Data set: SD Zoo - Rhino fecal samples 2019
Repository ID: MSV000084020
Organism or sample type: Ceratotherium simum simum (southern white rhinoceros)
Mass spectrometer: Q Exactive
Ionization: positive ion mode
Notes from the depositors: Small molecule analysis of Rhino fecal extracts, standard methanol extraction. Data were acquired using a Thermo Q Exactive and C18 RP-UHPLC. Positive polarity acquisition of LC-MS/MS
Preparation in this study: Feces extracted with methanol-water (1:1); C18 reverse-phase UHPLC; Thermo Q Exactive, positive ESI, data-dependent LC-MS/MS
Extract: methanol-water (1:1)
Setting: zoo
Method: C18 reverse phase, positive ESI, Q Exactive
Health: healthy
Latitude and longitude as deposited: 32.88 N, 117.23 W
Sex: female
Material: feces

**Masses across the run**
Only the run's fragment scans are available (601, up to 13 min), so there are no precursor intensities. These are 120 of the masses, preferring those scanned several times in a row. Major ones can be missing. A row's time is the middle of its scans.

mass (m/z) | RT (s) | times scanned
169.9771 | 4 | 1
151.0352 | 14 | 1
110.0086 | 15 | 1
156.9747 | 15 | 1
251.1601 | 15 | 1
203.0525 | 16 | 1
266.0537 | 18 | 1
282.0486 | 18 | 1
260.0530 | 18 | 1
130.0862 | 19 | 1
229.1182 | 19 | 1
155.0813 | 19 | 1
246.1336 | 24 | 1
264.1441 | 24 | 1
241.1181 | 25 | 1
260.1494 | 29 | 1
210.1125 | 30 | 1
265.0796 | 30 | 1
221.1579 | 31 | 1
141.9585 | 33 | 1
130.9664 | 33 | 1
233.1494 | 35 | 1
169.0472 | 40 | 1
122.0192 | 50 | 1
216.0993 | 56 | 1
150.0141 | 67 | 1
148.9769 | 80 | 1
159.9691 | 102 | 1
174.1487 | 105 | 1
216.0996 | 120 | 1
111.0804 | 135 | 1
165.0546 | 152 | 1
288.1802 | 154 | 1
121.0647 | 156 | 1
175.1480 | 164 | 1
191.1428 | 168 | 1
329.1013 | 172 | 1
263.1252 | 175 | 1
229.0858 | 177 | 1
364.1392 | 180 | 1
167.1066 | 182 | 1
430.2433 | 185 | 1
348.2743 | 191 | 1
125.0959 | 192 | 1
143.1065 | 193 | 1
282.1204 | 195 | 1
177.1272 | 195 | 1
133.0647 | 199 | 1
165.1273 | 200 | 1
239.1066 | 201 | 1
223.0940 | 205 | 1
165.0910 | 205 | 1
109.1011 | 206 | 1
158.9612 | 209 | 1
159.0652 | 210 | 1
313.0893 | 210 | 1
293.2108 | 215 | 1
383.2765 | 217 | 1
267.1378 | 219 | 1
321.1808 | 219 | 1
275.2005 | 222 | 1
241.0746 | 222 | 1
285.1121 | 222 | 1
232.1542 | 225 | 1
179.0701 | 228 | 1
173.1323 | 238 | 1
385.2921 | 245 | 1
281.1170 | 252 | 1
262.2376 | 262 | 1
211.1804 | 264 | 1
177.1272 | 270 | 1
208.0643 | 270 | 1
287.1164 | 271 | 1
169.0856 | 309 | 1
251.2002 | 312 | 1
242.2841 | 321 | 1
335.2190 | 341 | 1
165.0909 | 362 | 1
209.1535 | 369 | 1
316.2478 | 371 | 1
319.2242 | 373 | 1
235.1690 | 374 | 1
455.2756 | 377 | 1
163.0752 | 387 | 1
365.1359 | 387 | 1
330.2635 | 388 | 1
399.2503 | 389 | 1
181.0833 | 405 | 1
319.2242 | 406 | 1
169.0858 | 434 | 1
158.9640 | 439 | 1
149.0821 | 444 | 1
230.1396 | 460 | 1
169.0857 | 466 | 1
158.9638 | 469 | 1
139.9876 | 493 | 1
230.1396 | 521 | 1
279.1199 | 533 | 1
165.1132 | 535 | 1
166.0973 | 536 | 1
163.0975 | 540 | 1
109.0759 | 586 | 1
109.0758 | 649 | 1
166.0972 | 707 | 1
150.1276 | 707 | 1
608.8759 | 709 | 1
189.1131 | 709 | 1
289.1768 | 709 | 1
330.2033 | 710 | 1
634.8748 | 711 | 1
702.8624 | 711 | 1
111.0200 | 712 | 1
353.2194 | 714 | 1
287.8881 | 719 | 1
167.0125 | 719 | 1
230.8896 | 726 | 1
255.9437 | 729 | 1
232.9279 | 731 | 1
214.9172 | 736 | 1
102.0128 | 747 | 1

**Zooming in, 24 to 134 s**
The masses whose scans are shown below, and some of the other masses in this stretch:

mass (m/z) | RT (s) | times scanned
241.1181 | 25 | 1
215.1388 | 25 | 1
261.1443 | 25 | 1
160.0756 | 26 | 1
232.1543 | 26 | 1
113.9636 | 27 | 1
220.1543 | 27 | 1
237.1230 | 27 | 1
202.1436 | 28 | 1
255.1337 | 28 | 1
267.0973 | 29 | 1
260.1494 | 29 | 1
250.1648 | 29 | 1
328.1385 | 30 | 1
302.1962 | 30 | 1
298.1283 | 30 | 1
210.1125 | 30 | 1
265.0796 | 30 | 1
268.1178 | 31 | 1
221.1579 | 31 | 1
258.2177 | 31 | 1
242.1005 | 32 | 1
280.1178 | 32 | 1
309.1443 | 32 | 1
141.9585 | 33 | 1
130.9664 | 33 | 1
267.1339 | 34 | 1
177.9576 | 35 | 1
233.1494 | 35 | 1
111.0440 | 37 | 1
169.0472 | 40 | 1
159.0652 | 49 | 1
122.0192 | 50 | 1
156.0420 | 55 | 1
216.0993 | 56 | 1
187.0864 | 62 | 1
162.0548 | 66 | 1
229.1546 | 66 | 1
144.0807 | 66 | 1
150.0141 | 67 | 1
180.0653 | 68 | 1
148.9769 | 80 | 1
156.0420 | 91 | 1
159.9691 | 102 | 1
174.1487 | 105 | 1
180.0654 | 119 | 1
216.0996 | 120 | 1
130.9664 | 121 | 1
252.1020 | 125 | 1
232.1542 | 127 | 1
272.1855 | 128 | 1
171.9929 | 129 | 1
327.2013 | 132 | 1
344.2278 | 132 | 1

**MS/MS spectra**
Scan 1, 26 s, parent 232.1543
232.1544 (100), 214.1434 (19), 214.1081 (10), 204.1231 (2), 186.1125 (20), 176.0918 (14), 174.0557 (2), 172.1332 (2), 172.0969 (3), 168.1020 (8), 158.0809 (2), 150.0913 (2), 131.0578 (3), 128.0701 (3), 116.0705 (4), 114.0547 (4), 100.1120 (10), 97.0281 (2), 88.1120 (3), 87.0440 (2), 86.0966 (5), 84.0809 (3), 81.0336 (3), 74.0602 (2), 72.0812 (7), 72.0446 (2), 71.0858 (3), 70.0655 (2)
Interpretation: The ion is C11H22NO4+. Confidence 0.98.
Fragment ions: 232.1544 = C11H22NO4+ precursor | 214.1434 = C11H20NO3+ loss of H2O | 204.1231 = C9H18NO4+ loss of C2H4 | 186.1125 = C9H16NO3+ loss of C2H6O | 176.0918 = C7H14NO4+ loss of C4H8 | 172.1332 = C9H18NO2+ loss of C2H4O2 | 172.0969 = C8H14NO3+ loss of C3H8O | 168.1020 = C9H14NO2+ | 158.0809 = C7H12NO3+ loss of C4H10O | 150.0913 = C9H12NO+ | 128.0701 = C6H10NO2+ loss of C5H12O2 | 116.0705 = C5H10NO2+ loss of C6H12O2 | 114.0547 = C5H8NO2+ loss of C6H14O2 | 100.1120 = C6H14N+ loss of C5H8O4 | 97.0281 = C5H5O2+ | 88.1120 = C5H14N+ loss of C6H8O4 | 87.0440 = C4H7O2+ loss of C7H15NO2 | 86.0966 = C5H12N+ loss of C6H10O4 | 84.0809 = C5H10N+ loss of C6H12O4 | 81.0336 = C5H5O+ | 74.0602 = C3H8NO+ loss of C8H14O3 | 72.0812 = C4H10N+ loss of C7H12O4 | 72.0446 = C3H6NO+ loss of C8H16O3 | 71.0858 = C5H11+ loss of C6H11NO4 | 70.0655 = C4H8N+ loss of C7H14O4

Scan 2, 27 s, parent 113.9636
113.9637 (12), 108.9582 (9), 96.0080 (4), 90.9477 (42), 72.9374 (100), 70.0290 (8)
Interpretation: Probably not a sample metabolite as such: iron adduct ion, FeC2H4NO+. Confidence 0.97.

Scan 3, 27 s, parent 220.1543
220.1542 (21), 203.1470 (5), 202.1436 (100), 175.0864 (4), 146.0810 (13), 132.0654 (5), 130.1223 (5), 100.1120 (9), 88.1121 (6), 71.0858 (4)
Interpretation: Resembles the [M+H]+ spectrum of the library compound (CCCC(C)NC(C=O)C(O)C(O)C(O)CO, m/z 250.1649); the precursor differs by -CH2O. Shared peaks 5, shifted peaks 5. Formula C10H21NO4, [M+H]+. The link is tentative.
Fragment ions: 220.1542 = C10H22NO4+ precursor | 202.1436 = C10H20NO3+ loss of H2O | 132.0654 = C5H10NO3+ loss of C5H12O | 130.1223 = C7H16NO+ loss of C3H6O3 | 100.1120 = C6H14N+ loss of C4H8O4 | 71.0858 = C5H11+ loss of C5H11NO4

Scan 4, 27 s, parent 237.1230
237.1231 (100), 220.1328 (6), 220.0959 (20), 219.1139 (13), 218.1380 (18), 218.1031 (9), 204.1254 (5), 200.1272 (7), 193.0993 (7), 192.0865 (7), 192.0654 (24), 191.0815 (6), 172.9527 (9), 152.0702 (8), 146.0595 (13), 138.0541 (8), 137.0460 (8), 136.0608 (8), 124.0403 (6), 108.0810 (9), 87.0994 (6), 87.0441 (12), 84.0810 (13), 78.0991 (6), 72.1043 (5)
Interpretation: The ion is C12H17N2O3+.

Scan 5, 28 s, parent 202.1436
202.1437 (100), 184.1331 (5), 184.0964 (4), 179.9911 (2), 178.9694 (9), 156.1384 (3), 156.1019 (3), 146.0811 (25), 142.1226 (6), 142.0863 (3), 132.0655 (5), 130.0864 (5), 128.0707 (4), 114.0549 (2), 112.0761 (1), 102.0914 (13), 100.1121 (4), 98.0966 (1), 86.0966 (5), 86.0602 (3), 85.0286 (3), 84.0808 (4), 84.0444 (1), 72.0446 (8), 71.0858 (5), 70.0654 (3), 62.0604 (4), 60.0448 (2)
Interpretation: Appears at about the same time as scan 3, and together they fit one molecule, C10H21NO4, as [M+H]+ there and [M+H-H2O]+ here. That would make the ion C10H20NO3+.
Fragment ions: 202.1437 = C10H20NO3+ precursor | 184.1331 = C10H18NO2+ loss of H2O | 156.1384 = C9H18NO+ loss of CH2O2 | 156.1019 = C8H14NO2+ loss of C2H6O | 146.0811 = C6H12NO3+ loss of C4H8 | 142.1226 = C8H16NO+ loss of C2H4O2 | 142.0863 = C7H12NO2+ loss of C3H8O | 132.0655 = C5H10NO3+ loss of C5H10 | 130.0864 = C6H12NO2+ loss of C4H8O | 128.0707 = C6H10NO2+ loss of C4H10O | 114.0549 = C5H8NO2+ loss of C5H12O | 112.0761 = C6H10NO+ loss of C4H10O2 | 102.0914 = C5H12NO+ loss of C5H8O2 | 100.1121 = C6H14N+ loss of C4H6O3 | 98.0966 = C6H12N+ loss of C4H8O3 | 86.0966 = C5H12N+ loss of C5H8O3 | 86.0602 = C4H8NO+ loss of C6H12O2 | 85.0286 = C4H5O2+ loss of C6H15NO | 84.0808 = C5H10N+ loss of C5H10O3 | 84.0444 = C4H6NO+ loss of C6H14O2 | 72.0446 = C3H6NO+ loss of C7H14O2 | 71.0858 = C5H11+ loss of C5H9NO3 | 70.0654 = C4H8N+ loss of C6H12O3 | 62.0604 = C2H8NO+ loss of C8H12O2 | 60.0448 = C2H6NO+ loss of C8H14O2

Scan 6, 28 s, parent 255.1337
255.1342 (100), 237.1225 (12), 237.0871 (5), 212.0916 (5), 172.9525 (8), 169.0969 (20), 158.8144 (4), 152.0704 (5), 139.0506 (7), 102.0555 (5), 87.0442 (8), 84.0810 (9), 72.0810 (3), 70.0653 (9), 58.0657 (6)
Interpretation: The ion is C12H19N2O4+. Confidence 0.96.
Fragment ions: 255.1342 = C12H19N2O4+ precursor | 237.1225 = C12H17N2O3+ loss of H2O | 212.0916 = C10H14NO4+ loss of C2H5N | 169.0969 = C8H13N2O2+ loss of C4H6O2 | 152.0704 = C8H10NO2+ loss of C4H9NO2 | 139.0506 = C6H7N2O2+ loss of C6H12O2 | 102.0555 = C4H8NO2+ loss of C8H11NO2 | 87.0442 = C4H7O2+ loss of C8H12N2O2 | 84.0810 = C5H10N+ loss of C7H9NO4 | 72.0810 = C4H10N+ loss of C8H9NO4 | 70.0653 = C4H8N+ loss of C8H11NO4 | 58.0657 = C3H8N+ loss of C9H11NO4

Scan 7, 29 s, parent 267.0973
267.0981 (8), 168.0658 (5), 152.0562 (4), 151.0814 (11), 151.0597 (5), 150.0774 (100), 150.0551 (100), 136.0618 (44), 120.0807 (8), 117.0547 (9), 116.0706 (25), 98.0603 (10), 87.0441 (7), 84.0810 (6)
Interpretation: Small ions: 168.0658 C8H10NO3+, 150.0774 C6H8N5+, 136.0618 C5H6N5+, 120.0807 C8H10N+, 117.0547 C5H9O3+, 116.0706 C5H10NO2+, 98.0603 C5H8NO+, 87.0441 C4H7O2+, 84.0810 C5H10N+. Possible markers: 136.0618 (protonated adenine).

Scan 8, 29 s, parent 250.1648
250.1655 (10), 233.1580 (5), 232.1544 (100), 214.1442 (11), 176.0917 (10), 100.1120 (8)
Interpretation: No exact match. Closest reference: *NC(C=O)C(O)C(O)C(O)CO with * = one 10:1 alkyl chain ([M+H]+ 318.2275), shifted by -68.0626 (-C5H8). 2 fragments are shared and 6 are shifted. So [M+H]+ of C11H23NO5. The formula is firmer than the structure.
Fragment ions: 250.1655 = C11H24NO5+ precursor | 232.1544 = C11H22NO4+ loss of H2O | 214.1442 = C11H20NO3+ loss of 2 H2O | 176.0917 = C7H14NO4+ loss of C4H10O | 100.1120 = C6H14N+ loss of C5H10O5

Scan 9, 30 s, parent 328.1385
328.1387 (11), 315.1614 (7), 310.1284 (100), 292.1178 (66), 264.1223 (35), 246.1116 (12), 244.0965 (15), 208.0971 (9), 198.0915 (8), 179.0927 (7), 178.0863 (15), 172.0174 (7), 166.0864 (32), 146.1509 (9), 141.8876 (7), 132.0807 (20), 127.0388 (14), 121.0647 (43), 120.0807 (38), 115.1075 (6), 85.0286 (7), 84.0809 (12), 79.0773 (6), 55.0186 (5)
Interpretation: C15H22NO7+; most likely C15H21NO7 as [M+H]+. No structure assigned. Confidence 0.99. Likely class: Carboxylic acids and derivatives.
Fragment ions: 328.1387 = C15H22NO7+ precursor | 310.1284 = C15H20NO6+ loss of H2O | 292.1178 = C15H18NO5+ loss of 2 H2O | 264.1223 = C14H18NO4+ loss of CH2O2 + H2O | 246.1116 = C14H16NO3+ | 244.0965 = C14H14NO3+ | 208.0971 = C11H14NO3+ loss of C4H8O4 | 198.0915 = C13H12NO+ | 178.0863 = C10H12NO2+ loss of C5H10O5 | 166.0864 = C9H12NO2+ loss of C6H10O5 | 132.0807 = C9H10N+ loss of C6H12O7 | 127.0388 = C6H7O3+ | 121.0647 = C8H9O+ | 120.0807 = C8H10N+ | 85.0286 = C4H5O2+ | 84.0809 = C5H10N+ | 55.0186 = C3H3O+
Possible structures for C15H21NO7 [M+H]+ (probability): O=CC(NC(Cc1ccccc1)C(=O)O)C(O)C(O)C(O)CO (0.15) | NC(Cc1ccccc1)C(=O)OCC(=O)C(O)C(O)C(O)CO (0.04) | NC(Cc1ccccc1)C(=O)OC(C=O)C(O)C(O)C(O)CO (0.04) | none of these (0.77)

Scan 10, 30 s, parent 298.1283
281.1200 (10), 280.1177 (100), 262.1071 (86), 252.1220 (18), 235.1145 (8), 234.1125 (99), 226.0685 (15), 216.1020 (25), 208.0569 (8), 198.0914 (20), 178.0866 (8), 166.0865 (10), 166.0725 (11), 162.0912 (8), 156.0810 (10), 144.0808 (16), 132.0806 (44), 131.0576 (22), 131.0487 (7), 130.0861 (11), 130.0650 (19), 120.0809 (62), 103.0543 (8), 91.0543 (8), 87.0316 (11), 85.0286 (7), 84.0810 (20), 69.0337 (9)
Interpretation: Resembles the [M+H]+ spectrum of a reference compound (O=CC(NC(Cc1ccccc1)C(=O)O)C(O)C(O)C(O)CO, m/z 328.1391); the precursor differs by -CH2O. 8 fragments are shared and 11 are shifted. Formula C14H19NO6, [M+H]+. Treat the relationship as a lead only.
Fragment ions: 280.1177 = C14H18NO5+ loss of H2O | 262.1071 = C14H16NO4+ loss of 2 H2O | 252.1220 = C13H18NO4+ loss of CH2O2 | 234.1125 = C13H16NO3+ loss of CH2O2 + H2O | 216.1020 = C13H14NO2+ | 198.0914 = C13H12NO+ | 178.0866 = C10H12NO2+ loss of C4H8O4 | 166.0865 = C9H12NO2+ loss of C5H8O4 | 162.0912 = C10H12NO+ loss of C4H8O5 | 156.0810 = C11H10N+ | 144.0808 = C10H10N+ loss of C4H10O6 | 132.0806 = C9H10N+ loss of C5H10O6 | 131.0487 = C9H7O+ loss of C5H13NO5 | 130.0650 = C9H8N+ loss of C5H12O6 | 120.0809 = C8H10N+ loss of C6H10O6 | 103.0543 = C8H7+ loss of C6H13NO6 | 91.0543 = C7H7+ | 85.0286 = C4H5O2+ | 69.0337 = C4H5O+

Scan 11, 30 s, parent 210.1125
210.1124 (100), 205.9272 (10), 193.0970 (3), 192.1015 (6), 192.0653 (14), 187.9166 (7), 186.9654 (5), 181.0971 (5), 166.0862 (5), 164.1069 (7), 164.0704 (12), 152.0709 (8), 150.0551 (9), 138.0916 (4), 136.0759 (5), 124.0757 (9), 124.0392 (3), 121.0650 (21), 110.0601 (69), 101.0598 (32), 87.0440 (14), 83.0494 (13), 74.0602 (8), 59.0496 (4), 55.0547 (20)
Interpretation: C11H16NO3+; most likely C11H15NO3 as [M+H]+. No structure assigned. Confidence 0.82.
Fragment ions: 210.1124 = C11H16NO3+ precursor | 192.1015 = C11H14NO2+ loss of H2O | 166.0862 = C9H12NO2+ loss of C2H4O | 164.1069 = C10H14NO+ loss of CH2O2 | 164.0704 = C9H10NO2+ loss of C2H6O | 152.0709 = C8H10NO2+ loss of C3H6O | 150.0551 = C8H8NO2+ loss of C3H8O | 138.0916 = C8H12NO+ loss of C3H4O2 | 136.0759 = C8H10NO+ loss of C3H6O2 | 124.0757 = C7H10NO+ loss of C4H6O2 | 124.0392 = C6H6NO2+ loss of C5H10O | 121.0650 = C8H9O+ loss of C3H7NO2 | 110.0601 = C6H8NO+ loss of C5H8O2 | 101.0598 = C5H9O2+ loss of C6H7NO | 87.0440 = C4H7O2+ loss of C7H9NO | 83.0494 = C5H7O+ loss of C6H9NO2 | 74.0602 = C3H8NO+ loss of C8H8O2 | 59.0496 = C3H7O+ loss of C8H9NO2 | 55.0547 = C4H7+ loss of C7H9NO3
Possible structures for C11H15NO3 [M+H]+ (probability): 5-hydroxy-N-(4-hydroxyphenyl)pentanamide, O=C(CCCCO)Nc1ccc(O)cc1 (0.06) | 5-hydroxy-N-(2-hydroxyphenyl)pentanamide, O=C(CCCCO)Nc1ccccc1O (0.04) | none of these (0.90)

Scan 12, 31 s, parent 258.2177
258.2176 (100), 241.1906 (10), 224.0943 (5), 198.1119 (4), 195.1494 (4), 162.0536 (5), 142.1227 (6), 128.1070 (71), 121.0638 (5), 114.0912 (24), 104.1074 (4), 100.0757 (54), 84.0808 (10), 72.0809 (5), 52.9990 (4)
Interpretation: C13H28N3O2+; most likely C13H27N3O2 as [M+H]+. No structure assigned. Confidence 0.85.
Fragment ions: 258.2176 = C13H28N3O2+ precursor | 241.1906 = C13H25N2O2+ loss of NH3 | 195.1494 = C11H19N2O+ | 142.1227 = C8H16NO+ loss of C5H12N2O | 128.1070 = C7H14NO+ loss of C6H14N2O | 121.0638 = C8H9O+ | 114.0912 = C6H12NO+ loss of C7H16N2O | 104.1074 = C5H14NO+ loss of C8H14N2O | 100.0757 = C5H10NO+ loss of C8H18N2O | 84.0808 = C5H10N+ loss of C8H18N2O2 | 72.0809 = C4H10N+ loss of C9H18N2O2
Possible structures for C13H27N3O2 [M+H]+ (probability): CCCC(=O)NCCCCNCCCNC(C)=O (in silico) (0.12) | CCCC(=O)NCCCNCCCCNC(C)=O (in silico) (0.07) | none of these (0.81)

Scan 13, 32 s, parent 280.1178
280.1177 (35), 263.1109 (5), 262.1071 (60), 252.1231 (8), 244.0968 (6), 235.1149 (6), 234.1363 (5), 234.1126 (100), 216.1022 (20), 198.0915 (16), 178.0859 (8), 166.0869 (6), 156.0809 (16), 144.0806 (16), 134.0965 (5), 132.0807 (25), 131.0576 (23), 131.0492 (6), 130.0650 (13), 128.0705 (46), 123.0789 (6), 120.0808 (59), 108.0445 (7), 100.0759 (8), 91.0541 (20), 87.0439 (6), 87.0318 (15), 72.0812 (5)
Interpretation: Appears at about the same time as scan 10, and the two masses fit one molecule, C14H19NO6, as [M+H]+ there and [M+H-H2O]+ here. That would make the ion C14H18NO5+.
Fragment ions: 280.1177 = C14H18NO5+ precursor | 262.1071 = C14H16NO4+ loss of H2O | 252.1231 = C13H18NO4+ loss of CO | 244.0968 = C14H14NO3+ loss of 2 H2O | 234.1126 = C13H16NO3+ loss of CH2O2 | 216.1022 = C13H14NO2+ loss of CH2O2 + H2O | 198.0915 = C13H12NO+ | 178.0859 = C10H12NO2+ loss of C4H6O3 | 166.0869 = C9H12NO2+ loss of C5H6O3 | 156.0809 = C11H10N+ loss of C3H8O5 | 144.0806 = C10H10N+ loss of C4H8O5 | 134.0965 = C9H12N+ loss of C5H6O5 | 132.0807 = C9H10N+ loss of C5H8O5 | 131.0492 = C9H7O+ loss of C5H11NO4 | 130.0650 = C9H8N+ loss of C5H10O5 | 128.0705 = C6H10NO2+ loss of C8H8O3 | 120.0808 = C8H10N+ loss of C6H8O5 | 108.0445 = C6H6NO+ loss of C8H12O4 | 100.0759 = C5H10NO+ loss of C9H8O4 | 91.0541 = C7H7+ loss of C7H11NO5 | 87.0439 = C4H7O2+ loss of C10H11NO3 | 72.0812 = C4H10N+

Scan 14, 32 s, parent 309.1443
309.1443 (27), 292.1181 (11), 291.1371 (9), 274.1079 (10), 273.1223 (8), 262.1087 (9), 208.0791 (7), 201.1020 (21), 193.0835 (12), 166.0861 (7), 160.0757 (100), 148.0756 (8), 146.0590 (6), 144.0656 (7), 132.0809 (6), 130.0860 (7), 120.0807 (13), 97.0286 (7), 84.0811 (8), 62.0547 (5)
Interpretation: C15H21N2O5+; most likely C15H20N2O5 as [M+H]+. No structure assigned. Confidence 0.96. Likely class: Indoles and derivatives.
Fragment ions: 309.1443 = C15H21N2O5+ precursor | 292.1181 = C15H18NO5+ loss of NH3 | 274.1079 = C15H16NO4+ loss of H2O + NH3 | 273.1223 = C15H17N2O3+ loss of 2 H2O | 201.1020 = C12H13N2O+ loss of C3H8O4 | 166.0861 = C9H12NO2+ loss of C6H9NO3 | 160.0757 = C10H10NO+ loss of C5H11NO4 | 148.0756 = C9H10NO+ loss of C6H11NO4 | 144.0656 = C6H10NO3+ loss of C9H11NO2 | 132.0809 = C9H10N+ loss of C6H11NO5 | 130.0860 = C6H12NO2+ loss of C9H9NO3 | 120.0807 = C8H10N+ loss of C7H11NO5 | 97.0286 = C5H5O2+ | 84.0811 = C5H10N+

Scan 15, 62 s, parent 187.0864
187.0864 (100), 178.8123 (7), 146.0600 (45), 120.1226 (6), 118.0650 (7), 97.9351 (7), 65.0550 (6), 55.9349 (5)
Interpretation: The ion is C11H11N2O+. Confidence 0.96.
Fragment ions: 187.0864 = C11H11N2O+ precursor | 146.0600 = C9H8NO+ loss of C2H3N | 118.0650 = C8H8N+ loss of C3H3NO

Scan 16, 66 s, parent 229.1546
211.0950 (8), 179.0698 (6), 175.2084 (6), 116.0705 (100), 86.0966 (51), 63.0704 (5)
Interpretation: C11H21N2O3+; most likely C11H20N2O3 as [M+H]+. No structure assigned. Confidence 0.81. Likely class: Carboxylic acids and derivatives.
Fragment ions: 116.0705 = C5H10NO2+ loss of C6H11NO | 86.0966 = C5H12N+ loss of C6H9NO3
Possible structures for C11H20N2O3 [M+H]+ (probability): H-Ile-Pro-OH, CCC(C)C(N)C(=O)N1CCCC1C(=O)O (0.23) | Leucylproline, CC(C)CC(N)C(=O)N1CCCC1C(=O)O (0.20) | none of these (0.57)

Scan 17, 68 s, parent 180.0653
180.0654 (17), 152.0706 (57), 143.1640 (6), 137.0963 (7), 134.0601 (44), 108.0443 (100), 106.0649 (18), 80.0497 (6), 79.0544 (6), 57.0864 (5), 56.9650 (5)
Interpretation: The ion is C9H10NO3+. Confidence 1.00.
Fragment ions: 180.0654 = C9H10NO3+ precursor | 152.0706 = C8H10NO2+ loss of CO | 134.0601 = C8H8NO+ loss of CH2O2 | 108.0443 = C6H6NO+ loss of C3H4O2 | 106.0649 = C7H8N+ loss of C2H2O3 | 80.0497 = C5H6N+ loss of C4H4O3 | 79.0544 = C6H7+ loss of C3H3NO3
Possible structures (probability): 2-[2-formyl-5-(hydroxymethyl)pyrrol-1-yl]propanoic acid, CC(C(=O)O)n1c(C=O)ccc1CO as [M+H-H2O]+ (in silico) (0.17) | CC1C(=O)OCc2ccc(C=O)n21 as [M+H]+ (0.04) | none of these (0.79)

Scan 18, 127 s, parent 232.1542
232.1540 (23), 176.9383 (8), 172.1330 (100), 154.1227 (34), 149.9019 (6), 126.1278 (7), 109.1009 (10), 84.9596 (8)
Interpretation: The ion is C11H22NO4+. Confidence 1.00.
Fragment ions: 232.1540 = C11H22NO4+ precursor | 172.1330 = C9H18NO2+ loss of C2H4O2 | 154.1227 = C9H16NO+ loss of C2H6O3 | 126.1278 = C8H16N+ loss of C3H6O4 | 109.1009 = C8H13+ loss of C3H9NO4

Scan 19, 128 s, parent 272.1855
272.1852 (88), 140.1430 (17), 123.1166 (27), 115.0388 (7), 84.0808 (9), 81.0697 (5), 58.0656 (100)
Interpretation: C14H26NO4+; most likely C14H25NO4 as [M+H]+. No structure assigned. Confidence 0.98. Likely class: Fatty Acyls.
Fragment ions: 272.1852 = C14H26NO4+ precursor | 140.1430 = C9H18N+ loss of C5H8O4 | 123.1166 = C9H15+ loss of C5H11NO4 | 115.0388 = C5H7O3+ loss of C9H19NO | 84.0808 = C5H10N+ loss of C9H16O4 | 81.0697 = C6H9+ loss of C8H17NO4 | 58.0656 = C3H8N+
Possible structures for C14H25NO4 [M+H]+ (probability): COC(=O)CCC(=O)OC1CC(C)(C)NC(C)(C)C1 (0.25) | CC1(C)CC(OC(=O)CCCC(=O)O)CC(C)(C)N1 (0.23) | CC(CC(=O)OC1CC(C)(C)NC(C)(C)C1)C(=O)O (0.04) | none of these (0.48)

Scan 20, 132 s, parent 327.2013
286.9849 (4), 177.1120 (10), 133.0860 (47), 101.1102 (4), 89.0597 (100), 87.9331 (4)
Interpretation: heptaethylene glycol, OCCOCCOCCOCCOCCOCCOCCO; C14H30O8, [M+H]+. No standard was run. Confidence 0.96. Likely class: Organooxygen compounds.
Fragment ions: 177.1120 = C8H17O4+ loss of C6H14O4 | 133.0860 = C6H13O3+ loss of C8H18O5 | 89.0597 = C4H9O2+
Possible structures for C14H30O8 [M+H]+ (probability): heptaethylene glycol, OCCOCCOCCOCCOCCOCCOCCO (0.96) | none of these (0.04)

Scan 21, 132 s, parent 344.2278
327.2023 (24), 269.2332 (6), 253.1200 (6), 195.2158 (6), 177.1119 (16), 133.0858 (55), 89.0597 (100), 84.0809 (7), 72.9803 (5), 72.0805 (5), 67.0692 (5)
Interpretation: Elutes with scan 20, and together they fit one molecule, C14H30O8, as [M+H]+ there and [M+NH4]+ here. heptaethylene glycol, OCCOCCOCCOCCOCCOCCOCCO; C14H30O8, [M+NH4]+. No standard was run. Confidence 0.94. Likely class: Organooxygen compounds.
Fragment ions: 177.1119 = C8H17O4+ | 133.0858 = C6H13O3+ | 89.0597 = C4H9O2+
Possible structures for C14H30O8 [M+NH4]+ (probability): heptaethylene glycol, OCCOCCOCCOCCOCCOCCOCCO (0.94) | none of these (0.06)

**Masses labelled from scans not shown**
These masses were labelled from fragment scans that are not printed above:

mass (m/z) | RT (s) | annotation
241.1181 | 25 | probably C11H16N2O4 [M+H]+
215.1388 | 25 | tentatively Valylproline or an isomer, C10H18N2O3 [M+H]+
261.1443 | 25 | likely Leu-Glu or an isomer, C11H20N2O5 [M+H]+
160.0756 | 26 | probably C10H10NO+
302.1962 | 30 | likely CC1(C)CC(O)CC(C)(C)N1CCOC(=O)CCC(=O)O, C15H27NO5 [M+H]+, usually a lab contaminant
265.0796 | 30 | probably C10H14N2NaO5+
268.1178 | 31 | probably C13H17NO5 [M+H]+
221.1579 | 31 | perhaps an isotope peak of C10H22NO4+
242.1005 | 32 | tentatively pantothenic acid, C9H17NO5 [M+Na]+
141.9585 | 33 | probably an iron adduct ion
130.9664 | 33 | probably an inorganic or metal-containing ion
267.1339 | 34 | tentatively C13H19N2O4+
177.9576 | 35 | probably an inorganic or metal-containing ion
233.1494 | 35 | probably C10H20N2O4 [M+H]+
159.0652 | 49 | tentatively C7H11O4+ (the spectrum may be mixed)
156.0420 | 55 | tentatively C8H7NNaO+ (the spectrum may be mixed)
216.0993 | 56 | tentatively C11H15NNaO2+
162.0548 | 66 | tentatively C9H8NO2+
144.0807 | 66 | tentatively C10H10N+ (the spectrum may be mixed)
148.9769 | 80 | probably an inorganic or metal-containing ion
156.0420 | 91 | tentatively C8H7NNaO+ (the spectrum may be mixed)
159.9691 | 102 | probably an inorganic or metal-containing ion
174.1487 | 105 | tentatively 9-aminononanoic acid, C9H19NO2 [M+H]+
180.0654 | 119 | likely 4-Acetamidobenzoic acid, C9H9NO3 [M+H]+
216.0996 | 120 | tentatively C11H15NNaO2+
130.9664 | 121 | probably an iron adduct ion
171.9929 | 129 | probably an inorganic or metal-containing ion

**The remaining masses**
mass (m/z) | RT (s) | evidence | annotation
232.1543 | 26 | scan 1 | C11H22NO4+
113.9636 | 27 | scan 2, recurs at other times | probably an iron adduct ion (perhaps background, or a peak's tail)
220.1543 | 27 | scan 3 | probably C10H21NO4 [M+H]+
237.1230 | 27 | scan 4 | probably C12H17N2O3+
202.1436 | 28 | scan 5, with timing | probably [M+H-H2O]+ of the molecule that gives 220.1543 (C10H21NO4)
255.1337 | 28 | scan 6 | C12H19N2O4+
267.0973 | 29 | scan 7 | unassigned
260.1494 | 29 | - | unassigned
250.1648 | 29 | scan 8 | probably C11H23NO5 [M+H]+
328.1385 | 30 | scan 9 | probably C15H21NO7 [M+H]+
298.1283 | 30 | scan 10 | probably C14H19NO6 [M+H]+
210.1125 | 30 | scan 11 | probably C11H15NO3 [M+H]+
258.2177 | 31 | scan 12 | probably C13H27N3O2 [M+H]+
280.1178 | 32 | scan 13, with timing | probably [M+H-H2O]+ of the molecule that gives 298.1283 (C14H19NO6)
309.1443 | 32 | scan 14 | probably C15H20N2O5 [M+H]+
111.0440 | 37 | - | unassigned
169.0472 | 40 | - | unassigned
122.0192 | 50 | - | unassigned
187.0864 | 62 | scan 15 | C11H11N2O+
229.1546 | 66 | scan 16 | probably C11H20N2O3 [M+H]+
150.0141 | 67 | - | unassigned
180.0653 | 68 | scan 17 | C9H10NO3+
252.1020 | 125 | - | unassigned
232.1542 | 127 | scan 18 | C11H22NO4+
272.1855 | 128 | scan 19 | probably C14H25NO4 [M+H]+
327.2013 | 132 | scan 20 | heptaethylene glycol, C14H30O8 [M+H]+, usually a lab contaminant
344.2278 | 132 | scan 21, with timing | probably [M+NH4]+ of the molecule that gives 327.2013 (heptaethylene glycol), usually a lab contaminant

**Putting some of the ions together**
- At 27 s, 2 masses probably come from one molecule, C10H21NO4: 220.1543 [M+H]+ and 202.1436 [M+H-H2O]+.
- At 30 s, 2 masses probably come from one molecule, C14H19NO6: 298.1283 [M+H]+ and 280.1178 [M+H-H2O]+.
- At 132 s, 2 masses probably come from one molecule, heptaethylene glycol (C14H30O8), usually a lab contaminant: 327.2013 [M+H]+ and 344.2278 [M+NH4]+.